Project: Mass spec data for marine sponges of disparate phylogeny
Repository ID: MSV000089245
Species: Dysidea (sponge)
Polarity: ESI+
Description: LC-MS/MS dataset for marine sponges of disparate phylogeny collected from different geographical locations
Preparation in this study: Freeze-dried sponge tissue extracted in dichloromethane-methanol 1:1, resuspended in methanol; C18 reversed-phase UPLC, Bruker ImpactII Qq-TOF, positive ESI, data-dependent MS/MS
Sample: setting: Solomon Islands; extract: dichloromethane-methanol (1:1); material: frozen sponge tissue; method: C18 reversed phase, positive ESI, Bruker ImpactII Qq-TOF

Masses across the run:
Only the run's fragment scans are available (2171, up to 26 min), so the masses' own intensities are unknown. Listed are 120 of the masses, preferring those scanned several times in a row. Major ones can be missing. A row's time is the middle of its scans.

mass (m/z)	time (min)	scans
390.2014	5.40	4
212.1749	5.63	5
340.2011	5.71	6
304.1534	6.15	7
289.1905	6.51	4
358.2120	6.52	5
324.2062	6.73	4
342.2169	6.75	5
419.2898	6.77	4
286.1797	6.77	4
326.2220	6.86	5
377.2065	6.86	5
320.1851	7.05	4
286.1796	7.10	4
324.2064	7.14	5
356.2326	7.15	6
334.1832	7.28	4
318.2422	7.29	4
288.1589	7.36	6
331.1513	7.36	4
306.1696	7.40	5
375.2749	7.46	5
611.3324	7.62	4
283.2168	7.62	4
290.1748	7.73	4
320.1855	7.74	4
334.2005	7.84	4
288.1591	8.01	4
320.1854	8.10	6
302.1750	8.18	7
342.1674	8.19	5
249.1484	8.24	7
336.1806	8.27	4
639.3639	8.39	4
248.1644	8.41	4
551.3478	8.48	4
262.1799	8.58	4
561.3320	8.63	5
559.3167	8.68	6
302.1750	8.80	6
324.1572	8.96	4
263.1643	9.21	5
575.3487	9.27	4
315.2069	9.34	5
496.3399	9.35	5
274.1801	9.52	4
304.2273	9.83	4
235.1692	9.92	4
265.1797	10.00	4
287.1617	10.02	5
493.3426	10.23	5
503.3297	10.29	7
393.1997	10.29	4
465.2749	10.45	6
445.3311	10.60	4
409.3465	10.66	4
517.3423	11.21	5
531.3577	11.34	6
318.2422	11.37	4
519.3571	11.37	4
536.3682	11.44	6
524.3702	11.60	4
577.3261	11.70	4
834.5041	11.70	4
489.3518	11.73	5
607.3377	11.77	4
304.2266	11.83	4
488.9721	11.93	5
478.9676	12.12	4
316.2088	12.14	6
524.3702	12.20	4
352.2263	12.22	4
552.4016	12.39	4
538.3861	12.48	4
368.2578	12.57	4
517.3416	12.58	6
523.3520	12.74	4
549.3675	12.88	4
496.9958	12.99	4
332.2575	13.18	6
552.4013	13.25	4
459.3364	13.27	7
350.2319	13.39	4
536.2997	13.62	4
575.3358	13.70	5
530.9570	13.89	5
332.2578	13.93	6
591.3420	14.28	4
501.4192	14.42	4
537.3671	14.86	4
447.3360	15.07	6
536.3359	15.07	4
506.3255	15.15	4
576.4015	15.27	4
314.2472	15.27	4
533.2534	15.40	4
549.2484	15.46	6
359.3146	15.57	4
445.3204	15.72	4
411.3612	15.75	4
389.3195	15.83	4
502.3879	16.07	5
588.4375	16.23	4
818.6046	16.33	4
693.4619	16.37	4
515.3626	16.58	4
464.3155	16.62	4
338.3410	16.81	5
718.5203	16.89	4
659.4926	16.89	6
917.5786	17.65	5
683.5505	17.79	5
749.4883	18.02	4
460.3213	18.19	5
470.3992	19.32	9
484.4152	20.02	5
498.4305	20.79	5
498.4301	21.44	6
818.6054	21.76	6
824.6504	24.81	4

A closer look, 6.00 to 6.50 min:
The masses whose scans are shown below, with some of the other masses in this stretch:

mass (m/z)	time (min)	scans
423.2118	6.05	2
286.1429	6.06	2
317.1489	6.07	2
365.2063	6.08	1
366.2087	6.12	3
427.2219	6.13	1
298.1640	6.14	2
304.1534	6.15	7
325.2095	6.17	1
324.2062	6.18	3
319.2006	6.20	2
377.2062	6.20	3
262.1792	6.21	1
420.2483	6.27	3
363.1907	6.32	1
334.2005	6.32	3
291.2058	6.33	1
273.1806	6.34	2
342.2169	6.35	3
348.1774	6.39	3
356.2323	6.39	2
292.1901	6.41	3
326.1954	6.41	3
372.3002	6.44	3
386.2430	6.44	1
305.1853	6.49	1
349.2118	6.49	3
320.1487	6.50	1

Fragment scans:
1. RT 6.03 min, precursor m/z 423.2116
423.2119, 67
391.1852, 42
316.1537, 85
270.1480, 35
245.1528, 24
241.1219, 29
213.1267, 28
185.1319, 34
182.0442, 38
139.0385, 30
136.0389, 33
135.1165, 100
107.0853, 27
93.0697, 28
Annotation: Likely formula C21H30N2O7 ([M+H]+, ion C21H31N2O7+).
Peak assignments: 423.2119 = C21H31N2O7+ (precursor); 391.1852 = C20H27N2O6+ loss of CH4O; 316.1537 = C18H22NO4+ loss of C3H9NO3; 270.1480 = C17H20NO2+ loss of C4H11NO5; 245.1528 = C16H21O2+ loss of C5H10N2O5; 241.1219 = C16H17O2+ loss of C5H14N2O5; 213.1267 = C15H17O+; 185.1319 = C14H17+; 182.0442 = C8H8NO4+; 139.0385 = C7H7O3+; 136.0389 = C7H6NO2+; 107.0853 = C8H11+; 93.0697 = C7H9+

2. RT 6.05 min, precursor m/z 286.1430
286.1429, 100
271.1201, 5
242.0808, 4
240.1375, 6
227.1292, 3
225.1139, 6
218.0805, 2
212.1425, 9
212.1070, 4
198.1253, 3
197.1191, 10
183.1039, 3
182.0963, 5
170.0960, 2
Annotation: Ion formula C17H20NO3+; adduct and structure open.
Peak assignments: 286.1429 = C17H20NO3+ (precursor); 271.1201 = C16H17NO3+•; 242.0808 = C14H12NO3+ loss of C3H8; 240.1375 = C16H18NO+ loss of CH2O2; 225.1139 = C15H15NO+•; 218.0805 = C12H12NO3+ loss of C5H8; 212.1425 = C15H18N+ loss of C2H2O3; 212.1070 = C14H14NO+ loss of C3H6O2; 197.1191 = C14H15N+•; 183.1039 = C13H13N+•; 182.0963 = C13H12N+ loss of C4H8O3; 170.0960 = C12H12N+ loss of C5H8O3

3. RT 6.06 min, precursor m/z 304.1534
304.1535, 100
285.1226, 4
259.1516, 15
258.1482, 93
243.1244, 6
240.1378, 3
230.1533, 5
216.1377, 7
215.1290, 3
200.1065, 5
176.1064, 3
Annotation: Likely formula C17H21NO4 ([M+H]+, ion C17H22NO4+).
Peak assignments: 304.1535 = C17H22NO4+ (precursor); 258.1482 = C16H20NO2+ loss of CH2O2; 230.1533 = C15H20NO+ loss of C2H2O3; 216.1377 = C14H18NO+ loss of C3H4O3; 200.1065 = C13H14NO+ loss of C4H8O3

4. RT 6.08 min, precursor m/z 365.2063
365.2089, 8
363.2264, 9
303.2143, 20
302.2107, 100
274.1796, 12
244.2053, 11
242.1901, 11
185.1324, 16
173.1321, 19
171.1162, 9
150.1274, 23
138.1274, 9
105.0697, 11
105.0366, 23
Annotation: Candidate ion formulas, none certain: C19H29N2O5+ 0.38. By mass alone: 173.1321 C13H17+, 171.1162 C13H15+, 150.1274 C10H16N+, 138.1274 C9H16N+, 105.0697 C8H9+.

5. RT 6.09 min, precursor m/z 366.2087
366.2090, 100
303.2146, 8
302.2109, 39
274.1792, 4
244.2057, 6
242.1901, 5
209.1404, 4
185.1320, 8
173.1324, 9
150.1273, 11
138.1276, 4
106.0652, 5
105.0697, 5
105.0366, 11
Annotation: Tentative composition C20H32NO3S+.
Peak assignments: 366.2090 = C20H32NO3S+ (precursor); 302.2109 = C19H28NO2+ loss of CH4OS; 274.1792 = C17H24NO2+ loss of C3H8OS; 244.2057 = C17H26N+ loss of C3H6O3S; 242.1901 = C17H24N+ loss of C3H8O3S; 209.1404 = C12H19NO2+•; 185.1320 = C14H17+ loss of C6H15NO3S; 173.1324 = C13H17+ loss of C7H15NO3S; 150.1273 = C10H16N+; 138.1276 = C9H16N+; 106.0652 = C7H8N+; 105.0697 = C8H9+; 105.0366 = C4H9OS+

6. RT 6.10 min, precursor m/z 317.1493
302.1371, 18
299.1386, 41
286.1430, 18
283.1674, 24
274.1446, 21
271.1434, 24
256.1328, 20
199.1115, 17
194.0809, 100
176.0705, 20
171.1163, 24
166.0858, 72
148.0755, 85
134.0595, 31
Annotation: Likely formula C17H20N2O4 ([M+H]+, ion C17H21N2O4+).
Peak assignments: 299.1386 = C17H19N2O3+ loss of H2O; 274.1446 = C16H20NO3+ loss of HNCO; 271.1434 = C16H19N2O2+ loss of CH2O2; 256.1328 = C16H18NO2+ loss of CH3NO2; 199.1115 = C14H15O+ loss of C3H6N2O3; 194.0809 = C10H12NO3+ loss of C7H9NO; 176.0705 = C10H10NO2+ loss of C7H11NO2; 171.1163 = C13H15+ loss of C4H6N2O4; 166.0858 = C9H12NO2+ loss of C8H9NO2; 148.0755 = C9H10NO+ loss of C8H11NO3; 134.0595 = C8H8NO+ loss of C9H13NO3

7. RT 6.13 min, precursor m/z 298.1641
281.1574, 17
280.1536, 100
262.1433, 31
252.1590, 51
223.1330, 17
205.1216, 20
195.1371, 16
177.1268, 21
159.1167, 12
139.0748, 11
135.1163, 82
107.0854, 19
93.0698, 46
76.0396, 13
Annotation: Likely formula C15H23NO5 ([M+H]+, ion C15H24NO5+).
Peak assignments: 280.1536 = C15H22NO4+ loss of H2O; 262.1433 = C15H20NO3+ loss of 2 H2O; 252.1590 = C14H22NO3+ loss of CH2O2; 223.1330 = C13H19O3+ loss of C2H5NO2; 205.1216 = C13H17O2+ loss of C2H7NO3; 195.1371 = C12H19O2+ loss of C3H5NO3; 177.1268 = C12H17O+ loss of C3H7NO4; 159.1167 = C12H15+ loss of C3H9NO5; 139.0748 = C8H11O2+ loss of C7H13NO3; 107.0854 = C8H11+ loss of C7H13NO5; 93.0698 = C7H9+; 76.0396 = C2H6NO2+

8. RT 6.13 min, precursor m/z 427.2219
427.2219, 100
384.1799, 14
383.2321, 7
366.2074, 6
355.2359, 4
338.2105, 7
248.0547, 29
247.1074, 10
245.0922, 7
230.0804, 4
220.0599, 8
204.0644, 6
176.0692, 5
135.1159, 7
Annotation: Likely formula C24H30N2O5 ([M+H]+, ion C24H31N2O5+).
Peak assignments: 427.2219 = C24H31N2O5+ (precursor); 384.1799 = C22H26NO5+ loss of C2H5N; 383.2321 = C23H31N2O3+ loss of CO2; 366.2074 = C23H28NO3+ loss of CH3NO2; 338.2105 = C22H28NO2+ loss of C2H3NO3; 248.0547 = C12H10NO5+ loss of C12H21N; 247.1074 = C13H15N2O3+ loss of C11H16O2; 245.0922 = C13H13N2O3+ loss of C11H18O2; 230.0804 = C13H12NO3+ loss of C11H19NO2; 220.0599 = C11H10NO4+

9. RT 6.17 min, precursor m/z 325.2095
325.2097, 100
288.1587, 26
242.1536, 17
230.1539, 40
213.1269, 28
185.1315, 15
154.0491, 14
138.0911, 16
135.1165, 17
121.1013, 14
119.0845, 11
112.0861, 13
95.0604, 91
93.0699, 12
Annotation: Ion formula C20H26N3O+; adduct and structure open. What was isolated is the M+1 isotope of that ion.

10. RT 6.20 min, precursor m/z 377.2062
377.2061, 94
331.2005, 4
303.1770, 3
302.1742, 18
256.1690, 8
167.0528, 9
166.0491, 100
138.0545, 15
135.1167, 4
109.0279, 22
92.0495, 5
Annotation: Likely formula C20H28N2O5 ([M+H]+, ion C20H29N2O5+).
Peak assignments: 377.2061 = C20H29N2O5+ (precursor); 331.2005 = C19H27N2O3+ loss of CH2O2; 302.1742 = C18H24NO3+ loss of C2H5NO2; 256.1690 = C17H22NO+ loss of C3H7NO4; 166.0491 = C8H8NO3+; 138.0545 = C7H8NO2+; 109.0279 = C6H5O2+; 92.0495 = C6H6N+

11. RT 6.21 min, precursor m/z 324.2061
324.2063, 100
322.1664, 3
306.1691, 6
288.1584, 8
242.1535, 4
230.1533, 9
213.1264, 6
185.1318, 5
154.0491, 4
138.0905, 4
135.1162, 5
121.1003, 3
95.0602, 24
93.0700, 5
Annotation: Ion formula C20H26N3O+; adduct and structure open.
Peak assignments: 324.2063 = C20H26N3O+ (precursor); 242.1535 = C16H20NO+ loss of C4H6N2; 230.1533 = C15H20NO+ loss of C5H6N2; 185.1318 = C14H17+ loss of C6H9N3O; 138.0905 = C8H12NO+ loss of C12H14N2; 95.0602 = C5H7N2+; 93.0700 = C7H9+

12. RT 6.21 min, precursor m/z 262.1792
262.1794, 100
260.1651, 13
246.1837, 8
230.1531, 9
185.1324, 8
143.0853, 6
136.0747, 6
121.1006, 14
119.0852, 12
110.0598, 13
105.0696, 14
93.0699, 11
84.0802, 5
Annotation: Likely formula C16H23NO2 ([M+H]+, ion C16H24NO2+).
Peak assignments: 262.1794 = C16H24NO2+ (precursor); 230.1531 = C15H20NO+ loss of CH4O; 185.1324 = C14H17+ loss of C2H7NO2; 143.0853 = C11H11+ loss of C5H13NO2; 136.0747 = C8H10NO+ loss of C8H14O; 119.0852 = C9H11+ loss of C7H13NO2; 110.0598 = C6H8NO+ loss of C10H16O; 105.0696 = C8H9+ loss of C8H15NO2; 93.0699 = C7H9+ loss of C9H15NO2; 84.0802 = C5H10N+ loss of C11H14O2

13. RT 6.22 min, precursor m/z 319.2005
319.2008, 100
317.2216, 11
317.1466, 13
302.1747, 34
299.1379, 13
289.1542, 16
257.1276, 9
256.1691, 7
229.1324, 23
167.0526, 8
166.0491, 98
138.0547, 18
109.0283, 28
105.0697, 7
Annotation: Likely formula C18H23NO3 ([M+NH4]+, ion C18H27N2O3+).
Peak assignments: 319.2008 = C18H27N2O3+ (precursor); 302.1747 = C18H24NO3+ loss of NH3; 289.1542 = C16H21N2O3+ loss of C2H6; 257.1276 = C15H17N2O2+; 256.1691 = C17H22NO+ loss of CH5NO2; 166.0491 = C8H8NO3+ loss of C10H19N; 138.0547 = C7H8NO2+ loss of C11H19NO; 109.0283 = C6H5O2+; 105.0697 = C8H9+

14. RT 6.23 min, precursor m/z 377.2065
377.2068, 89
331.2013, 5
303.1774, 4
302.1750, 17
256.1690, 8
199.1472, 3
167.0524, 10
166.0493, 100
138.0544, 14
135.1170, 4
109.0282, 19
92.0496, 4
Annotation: Likely formula C20H28N2O5 ([M+H]+, ion C20H29N2O5+).
Peak assignments: 377.2068 = C20H29N2O5+ (precursor); 331.2013 = C19H27N2O3+ loss of CH2O2; 302.1750 = C18H24NO3+ loss of C2H5NO2; 256.1690 = C17H22NO+ loss of C3H7NO4; 166.0493 = C8H8NO3+; 138.0544 = C7H8NO2+; 109.0282 = C6H5O2+; 92.0496 = C6H6N+

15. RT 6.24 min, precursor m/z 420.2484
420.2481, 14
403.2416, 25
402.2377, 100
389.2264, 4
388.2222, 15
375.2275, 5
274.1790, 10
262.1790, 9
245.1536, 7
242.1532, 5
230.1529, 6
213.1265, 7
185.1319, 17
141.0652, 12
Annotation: Likely formula C22H33N3O5 ([M+H]+, ion C22H34N3O5+).
Peak assignments: 420.2481 = C22H34N3O5+ (precursor); 402.2377 = C22H32N3O4+ loss of H2O; 388.2222 = C21H30N3O4+ loss of CH4O; 375.2275 = C21H31N2O4+ loss of CH3NO; 274.1790 = C17H24NO2+ loss of C5H10N2O3; 262.1790 = C16H24NO2+ loss of C6H10N2O3; 245.1536 = C16H21O2+ loss of C6H13N3O3; 242.1532 = C16H20NO+ loss of C6H14N2O4; 230.1529 = C15H20NO+ loss of C7H14N2O4; 213.1265 = C15H17O+; 185.1319 = C14H17+; 141.0652 = C6H9N2O2+

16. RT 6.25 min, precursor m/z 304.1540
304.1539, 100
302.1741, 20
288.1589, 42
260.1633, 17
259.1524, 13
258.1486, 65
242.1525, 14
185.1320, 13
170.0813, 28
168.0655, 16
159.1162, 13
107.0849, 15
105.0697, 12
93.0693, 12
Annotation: Likely formula C17H21NO4 ([M+H]+, ion C17H22NO4+).
Peak assignments: 304.1539 = C17H22NO4+ (precursor); 258.1486 = C16H20NO2+ loss of CH2O2; 185.1320 = C14H17+ loss of C3H5NO4; 170.0813 = C8H12NO3+ loss of C9H10O; 168.0655 = C8H10NO3+ loss of C9H12O; 159.1162 = C12H15+ loss of C5H7NO4; 107.0849 = C8H11+ loss of C9H11NO4; 105.0697 = C8H9+ loss of C9H13NO4; 93.0693 = C7H9+

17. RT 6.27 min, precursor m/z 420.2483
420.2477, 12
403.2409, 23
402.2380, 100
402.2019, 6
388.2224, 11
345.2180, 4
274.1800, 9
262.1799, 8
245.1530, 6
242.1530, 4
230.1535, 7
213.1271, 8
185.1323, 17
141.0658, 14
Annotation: Likely formula C22H33N3O5 ([M+H]+, ion C22H34N3O5+).
Peak assignments: 420.2477 = C22H34N3O5+ (precursor); 402.2380 = C22H32N3O4+ loss of H2O; 388.2224 = C21H30N3O4+ loss of CH4O; 274.1800 = C17H24NO2+ loss of C5H10N2O3; 262.1799 = C16H24NO2+ loss of C6H10N2O3; 245.1530 = C16H21O2+ loss of C6H13N3O3; 242.1530 = C16H20NO+ loss of C6H14N2O4; 230.1535 = C15H20NO+ loss of C7H14N2O4; 213.1271 = C15H17O+; 185.1323 = C14H17+; 141.0658 = C6H9N2O2+

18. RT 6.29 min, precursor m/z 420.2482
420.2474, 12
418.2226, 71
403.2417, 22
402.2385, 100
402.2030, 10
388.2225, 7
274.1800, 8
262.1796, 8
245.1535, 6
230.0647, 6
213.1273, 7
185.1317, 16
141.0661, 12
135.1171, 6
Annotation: Likely formula C22H33N3O5 ([M+H]+, ion C22H34N3O5+).
Peak assignments: 420.2474 = C22H34N3O5+ (precursor); 402.2385 = C22H32N3O4+ loss of H2O; 388.2225 = C21H30N3O4+ loss of CH4O; 274.1800 = C17H24NO2+ loss of C5H10N2O3; 262.1796 = C16H24NO2+ loss of C6H10N2O3; 245.1535 = C16H21O2+ loss of C6H13N3O3; 213.1273 = C15H17O+; 185.1317 = C14H17+; 141.0661 = C6H9N2O2+

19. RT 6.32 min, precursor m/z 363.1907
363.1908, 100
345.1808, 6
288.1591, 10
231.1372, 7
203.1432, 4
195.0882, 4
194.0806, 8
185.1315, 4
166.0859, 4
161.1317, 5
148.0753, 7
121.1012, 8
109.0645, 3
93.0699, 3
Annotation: Tentative composition C19H27N2O5+.
Peak assignments: 363.1908 = C19H27N2O5+ (precursor); 345.1808 = C19H25N2O4+ loss of H2O; 288.1591 = C17H22NO3+ loss of C2H5NO2; 231.1372 = C15H19O2+ loss of C4H8N2O3; 203.1432 = C14H19O+ loss of C5H8N2O4; 195.0882 = C10H13NO3+•; 194.0806 = C10H12NO3+ loss of C9H15NO2; 185.1315 = C14H17+ loss of C5H10N2O5; 166.0859 = C9H12NO2+ loss of C10H15NO3; 161.1317 = C12H17+; 148.0753 = C9H10NO+; 109.0645 = C7H9O+; 93.0699 = C7H9+
Ranked candidates for C19H26N2O5 [M+H]+: Saussureamine C, C=C1CCC2C(CNC(CC(N)=O)C(=O)O)C(=O)OC2C2C(=C)CCC12 15%; other 85%

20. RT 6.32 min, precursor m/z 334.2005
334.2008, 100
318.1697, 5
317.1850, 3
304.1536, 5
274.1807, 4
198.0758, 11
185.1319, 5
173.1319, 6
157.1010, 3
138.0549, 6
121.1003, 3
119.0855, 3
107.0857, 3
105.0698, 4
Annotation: Likely formula C19H27NO4 ([M+H]+, ion C19H28NO4+).
Peak assignments: 334.2008 = C19H28NO4+ (precursor); 318.1697 = C18H24NO4+ loss of CH4; 304.1536 = C17H22NO4+ loss of C2H6; 274.1807 = C17H24NO2+ loss of C2H4O2; 198.0758 = C9H12NO4+ loss of C10H16; 185.1319 = C14H17+ loss of C5H11NO4; 173.1319 = C13H17+ loss of C6H11NO4; 157.1010 = C12H13+ loss of C7H15NO4; 138.0549 = C7H8NO2+ loss of C12H20O2; 119.0855 = C9H11+; 107.0857 = C8H11+; 105.0698 = C8H9+

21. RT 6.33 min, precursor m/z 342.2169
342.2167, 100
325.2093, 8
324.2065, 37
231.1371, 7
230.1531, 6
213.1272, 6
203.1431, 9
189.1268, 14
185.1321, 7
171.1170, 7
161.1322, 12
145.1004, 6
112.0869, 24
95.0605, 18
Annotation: Likely formula C20H27N3O2 ([M+H]+, ion C20H28N3O2+).
Peak assignments: 342.2167 = C20H28N3O2+ (precursor); 324.2065 = C20H26N3O+ loss of H2O; 231.1371 = C15H19O2+ loss of C5H9N3; 230.1531 = C15H20NO+ loss of C5H8N2O; 213.1272 = C15H17O+ loss of C5H11N3O; 203.1431 = C14H19O+ loss of C6H9N3O; 189.1268 = C13H17O+ loss of C7H11N3O; 185.1321 = C14H17+ loss of C6H11N3O2; 171.1170 = C13H15+ loss of C7H13N3O2; 161.1322 = C12H17+ loss of C8H11N3O2; 145.1004 = C11H13+ loss of C9H15N3O2; 112.0869 = C5H10N3+; 95.0605 = C5H7N2+

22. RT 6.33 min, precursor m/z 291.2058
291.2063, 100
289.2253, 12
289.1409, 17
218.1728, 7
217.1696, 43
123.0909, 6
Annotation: Likely formula C17H26N2O2 ([M+H]+, ion C17H27N2O2+).
Peak assignments: 291.2063 = C17H27N2O2+ (precursor); 217.1696 = C14H21N2+ loss of C3H6O2; 123.0909 = C7H11N2+ loss of C10H16O2
Ranked candidates for C17H26N2O2 [M+H]+: Grandisine G, COC(=O)CC1CC(C)CC(C2=CCCN3CCCC23)=N1 10%; other 90%

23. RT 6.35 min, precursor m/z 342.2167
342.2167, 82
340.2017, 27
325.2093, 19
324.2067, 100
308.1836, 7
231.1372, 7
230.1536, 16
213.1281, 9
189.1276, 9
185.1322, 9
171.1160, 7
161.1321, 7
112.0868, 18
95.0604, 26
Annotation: Likely formula C20H27N3O2 ([M+H]+, ion C20H28N3O2+).
Peak assignments: 342.2167 = C20H28N3O2+ (precursor); 324.2067 = C20H26N3O+ loss of H2O; 231.1372 = C15H19O2+ loss of C5H9N3; 230.1536 = C15H20NO+ loss of C5H8N2O; 213.1281 = C15H17O+ loss of C5H11N3O; 189.1276 = C13H17O+ loss of C7H11N3O; 185.1322 = C14H17+ loss of C6H11N3O2; 171.1160 = C13H15+ loss of C7H13N3O2; 161.1321 = C12H17+ loss of C8H11N3O2; 112.0868 = C5H10N3+; 95.0604 = C5H7N2+

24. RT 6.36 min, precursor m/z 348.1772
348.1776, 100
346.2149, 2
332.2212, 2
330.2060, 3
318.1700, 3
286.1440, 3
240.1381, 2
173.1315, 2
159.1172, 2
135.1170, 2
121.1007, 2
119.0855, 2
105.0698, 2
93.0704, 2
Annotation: Ion formula C17H27NNaO5+; adduct and structure open. Another ion of the same compound would help confirm this.

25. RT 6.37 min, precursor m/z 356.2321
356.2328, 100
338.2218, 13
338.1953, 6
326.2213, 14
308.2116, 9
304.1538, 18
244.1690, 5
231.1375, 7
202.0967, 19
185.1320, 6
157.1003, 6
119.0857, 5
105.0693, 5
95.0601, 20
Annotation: Precursor loses H2O to 338.2218, CH2O to 326.2213. By mass alone: 119.0857 C9H11+, 105.0693 C8H9+, 95.0601 C5H7N2+.

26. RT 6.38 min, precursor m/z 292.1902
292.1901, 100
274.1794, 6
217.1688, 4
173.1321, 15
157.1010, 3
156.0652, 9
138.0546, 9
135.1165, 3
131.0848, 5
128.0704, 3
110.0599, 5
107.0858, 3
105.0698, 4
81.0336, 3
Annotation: Likely formula C17H25NO3 ([M+H]+, ion C17H26NO3+).
Peak assignments: 292.1901 = C17H26NO3+ (precursor); 274.1794 = C17H24NO2+ loss of H2O; 173.1321 = C13H17+ loss of C4H9NO3; 157.1010 = C12H13+ loss of C5H13NO3; 156.0652 = C7H10NO3+ loss of C10H16; 138.0546 = C7H8NO2+ loss of C10H18O; 131.0848 = C10H11+ loss of C7H15NO3; 128.0704 = C6H10NO2+ loss of C11H16O; 110.0599 = C6H8NO+ loss of C11H18O2; 107.0858 = C8H11+ loss of C9H15NO3; 105.0698 = C8H9+ loss of C9H17NO3; 81.0336 = C5H5O+

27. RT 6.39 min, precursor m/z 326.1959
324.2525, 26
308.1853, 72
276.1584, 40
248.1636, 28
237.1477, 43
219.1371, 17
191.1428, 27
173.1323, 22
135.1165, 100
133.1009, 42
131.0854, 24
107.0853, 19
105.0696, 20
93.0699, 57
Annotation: Ion formula C17H28NO5+; adduct and structure open.
Peak assignments: 308.1853 = C17H26NO4+ loss of H2O; 276.1584 = C16H22NO3+; 248.1636 = C15H22NO2+ loss of C2H6O3; 237.1477 = C14H21O3+ loss of C3H7NO2; 219.1371 = C14H19O2+ loss of C3H9NO3; 191.1428 = C13H19O+ loss of C4H9NO4; 173.1323 = C13H17+ loss of C4H11NO5; 133.1009 = C10H13+ loss of C7H15NO5; 131.0854 = C10H11+ loss of C7H17NO5; 107.0853 = C8H11+; 105.0696 = C8H9+; 93.0699 = C7H9+

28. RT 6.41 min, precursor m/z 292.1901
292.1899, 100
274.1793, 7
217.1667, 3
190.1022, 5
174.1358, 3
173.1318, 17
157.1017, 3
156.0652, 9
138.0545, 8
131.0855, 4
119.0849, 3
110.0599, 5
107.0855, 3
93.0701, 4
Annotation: Likely formula C17H25NO3 ([M+H]+, ion C17H26NO3+).
Peak assignments: 292.1899 = C17H26NO3+ (precursor); 274.1793 = C17H24NO2+ loss of H2O; 173.1318 = C13H17+ loss of C4H9NO3; 157.1017 = C12H13+ loss of C5H13NO3; 156.0652 = C7H10NO3+ loss of C10H16; 138.0545 = C7H8NO2+ loss of C10H18O; 131.0855 = C10H11+ loss of C7H15NO3; 119.0849 = C9H11+ loss of C8H15NO3; 110.0599 = C6H8NO+ loss of C11H18O2; 107.0855 = C8H11+ loss of C9H15NO3; 93.0701 = C7H9+ loss of C10H17NO3

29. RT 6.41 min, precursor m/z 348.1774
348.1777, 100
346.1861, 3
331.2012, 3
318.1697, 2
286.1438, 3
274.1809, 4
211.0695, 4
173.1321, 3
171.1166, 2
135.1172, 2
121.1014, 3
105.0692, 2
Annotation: Likely formula C17H27NO5 ([M+Na]+, ion C17H27NNaO5+). Another ion of the same compound would help confirm this.
Peak assignments: 348.1777 = C17H27NNaO5+ (precursor); 274.1809 = C17H24NO2+; 173.1321 = C13H17+ loss of C4H10NNaO5; 171.1166 = C13H15+; 105.0692 = C8H9+

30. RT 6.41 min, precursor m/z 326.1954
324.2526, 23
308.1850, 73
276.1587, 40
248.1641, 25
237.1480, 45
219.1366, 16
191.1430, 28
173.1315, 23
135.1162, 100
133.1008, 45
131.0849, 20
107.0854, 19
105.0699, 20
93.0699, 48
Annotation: Appears at about the same time as scan 29, and together they fit one molecule, C17H27NO5, as [M+Na]+ there and [M+H]+ here. The ion is then C17H28NO5+.
Peak assignments: 308.1850 = C17H26NO4+ loss of H2O; 276.1587 = C16H22NO3+; 248.1641 = C15H22NO2+ loss of C2H6O3; 237.1480 = C14H21O3+ loss of C3H7NO2; 191.1430 = C13H19O+ loss of C4H9NO4; 173.1315 = C13H17+ loss of C4H11NO5; 133.1008 = C10H13+ loss of C7H15NO5; 131.0849 = C10H11+ loss of C7H17NO5; 107.0854 = C8H11+; 105.0699 = C8H9+; 93.0699 = C7H9+

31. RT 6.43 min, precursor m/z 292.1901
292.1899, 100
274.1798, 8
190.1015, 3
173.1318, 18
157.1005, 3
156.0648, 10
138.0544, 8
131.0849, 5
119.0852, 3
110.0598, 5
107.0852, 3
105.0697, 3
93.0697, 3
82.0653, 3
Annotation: Likely formula C17H25NO3 ([M+H]+, ion C17H26NO3+).
Peak assignments: 292.1899 = C17H26NO3+ (precursor); 274.1798 = C17H24NO2+ loss of H2O; 173.1318 = C13H17+ loss of C4H9NO3; 157.1005 = C12H13+ loss of C5H13NO3; 156.0648 = C7H10NO3+ loss of C10H16; 138.0544 = C7H8NO2+ loss of C10H18O; 131.0849 = C10H11+ loss of C7H15NO3; 119.0852 = C9H11+ loss of C8H15NO3; 110.0598 = C6H8NO+ loss of C11H18O2; 107.0852 = C8H11+ loss of C9H15NO3; 105.0697 = C8H9+ loss of C9H17NO3; 93.0697 = C7H9+ loss of C10H17NO3; 82.0653 = C5H8N+

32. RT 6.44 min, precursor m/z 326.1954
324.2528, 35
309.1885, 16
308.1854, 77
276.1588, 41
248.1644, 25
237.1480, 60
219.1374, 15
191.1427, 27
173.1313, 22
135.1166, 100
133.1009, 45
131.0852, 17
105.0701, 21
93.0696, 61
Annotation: Appears at about the same time as scan 29, and the two masses fit one molecule, C17H27NO5, as [M+Na]+ there and [M+H]+ here. That would make the ion C17H28NO5+.
Peak assignments: 308.1854 = C17H26NO4+ loss of H2O; 276.1588 = C16H22NO3+; 248.1644 = C15H22NO2+ loss of C2H6O3; 237.1480 = C14H21O3+ loss of C3H7NO2; 219.1374 = C14H19O2+ loss of C3H9NO3; 191.1427 = C13H19O+ loss of C4H9NO4; 133.1009 = C10H13+ loss of C7H15NO5; 131.0852 = C10H11+ loss of C7H17NO5; 105.0701 = C8H9+; 93.0696 = C7H9+

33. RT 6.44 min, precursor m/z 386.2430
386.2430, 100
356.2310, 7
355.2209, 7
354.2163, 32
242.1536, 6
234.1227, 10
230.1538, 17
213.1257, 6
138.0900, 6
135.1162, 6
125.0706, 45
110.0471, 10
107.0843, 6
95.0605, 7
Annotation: Tentative composition C22H32N3O3+. Another ion of the same compound would help confirm this.
Peak assignments: 386.2430 = C22H32N3O3+ (precursor); 354.2163 = C21H28N3O2+ loss of CH4O; 242.1536 = C16H20NO+ loss of C6H12N2O2; 234.1227 = C12H16N3O2+ loss of C10H16O; 230.1538 = C15H20NO+ loss of C7H12N2O2; 213.1257 = C13H15N3+•; 125.0706 = C6H9N2O+; 110.0471 = C5H6N2O+•; 95.0605 = C5H7N2+

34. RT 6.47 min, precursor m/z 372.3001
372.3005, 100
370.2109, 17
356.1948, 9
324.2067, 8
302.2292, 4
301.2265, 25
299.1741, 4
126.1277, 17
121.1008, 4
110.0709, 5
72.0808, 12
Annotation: Tentative composition C23H38N3O+.
Peak assignments: 372.3005 = C23H38N3O+ (precursor); 301.2265 = C19H29N2O+ loss of C4H9N; 126.1277 = C8H16N+; 110.0709 = C5H8N3+; 72.0808 = C4H10N+

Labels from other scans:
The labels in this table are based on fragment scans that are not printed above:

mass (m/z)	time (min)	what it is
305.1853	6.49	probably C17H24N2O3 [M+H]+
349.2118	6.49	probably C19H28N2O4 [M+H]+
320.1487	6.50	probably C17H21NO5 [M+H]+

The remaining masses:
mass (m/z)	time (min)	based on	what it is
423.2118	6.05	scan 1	probably C21H30N2O7 [M+H]+
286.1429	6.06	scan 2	C17H20NO3+
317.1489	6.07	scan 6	probably C17H20N2O4 [M+H]+
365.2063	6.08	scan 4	no label
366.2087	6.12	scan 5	tentatively C20H32NO3S+
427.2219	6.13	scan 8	probably C24H30N2O5 [M+H]+
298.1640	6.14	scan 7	probably C15H23NO5 [M+H]+
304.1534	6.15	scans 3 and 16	probably C17H21NO4 [M+H]+
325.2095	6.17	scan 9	perhaps an isotope peak of C20H26N3O+
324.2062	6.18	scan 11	C20H26N3O+
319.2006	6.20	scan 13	probably C18H23NO3 [M+NH4]+
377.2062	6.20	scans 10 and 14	probably C20H28N2O5 [M+H]+
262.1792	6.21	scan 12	probably C16H23NO2 [M+H]+
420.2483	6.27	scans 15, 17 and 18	probably C22H33N3O5 [M+H]+
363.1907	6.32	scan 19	tentatively C19H27N2O5+
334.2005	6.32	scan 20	probably C19H27NO4 [M+H]+
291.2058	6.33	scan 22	probably C17H26N2O2 [M+H]+
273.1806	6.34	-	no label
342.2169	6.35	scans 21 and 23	probably C20H27N3O2 [M+H]+
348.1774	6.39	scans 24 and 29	probably C17H27NO5 [M+Na]+
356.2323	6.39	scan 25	no label
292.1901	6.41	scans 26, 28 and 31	probably C17H25NO3 [M+H]+
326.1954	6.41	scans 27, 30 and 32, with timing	probably [M+H]+ of the molecule that gives 348.1774 (C17H27NO5)
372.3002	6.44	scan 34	tentatively C23H38N3O+
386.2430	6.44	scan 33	tentatively C22H32N3O3+

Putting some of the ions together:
- At 6.39 min, 2 masses probably come from one molecule, C17H27NO5: 348.1774 [M+Na]+ and 326.1954 [M+H]+.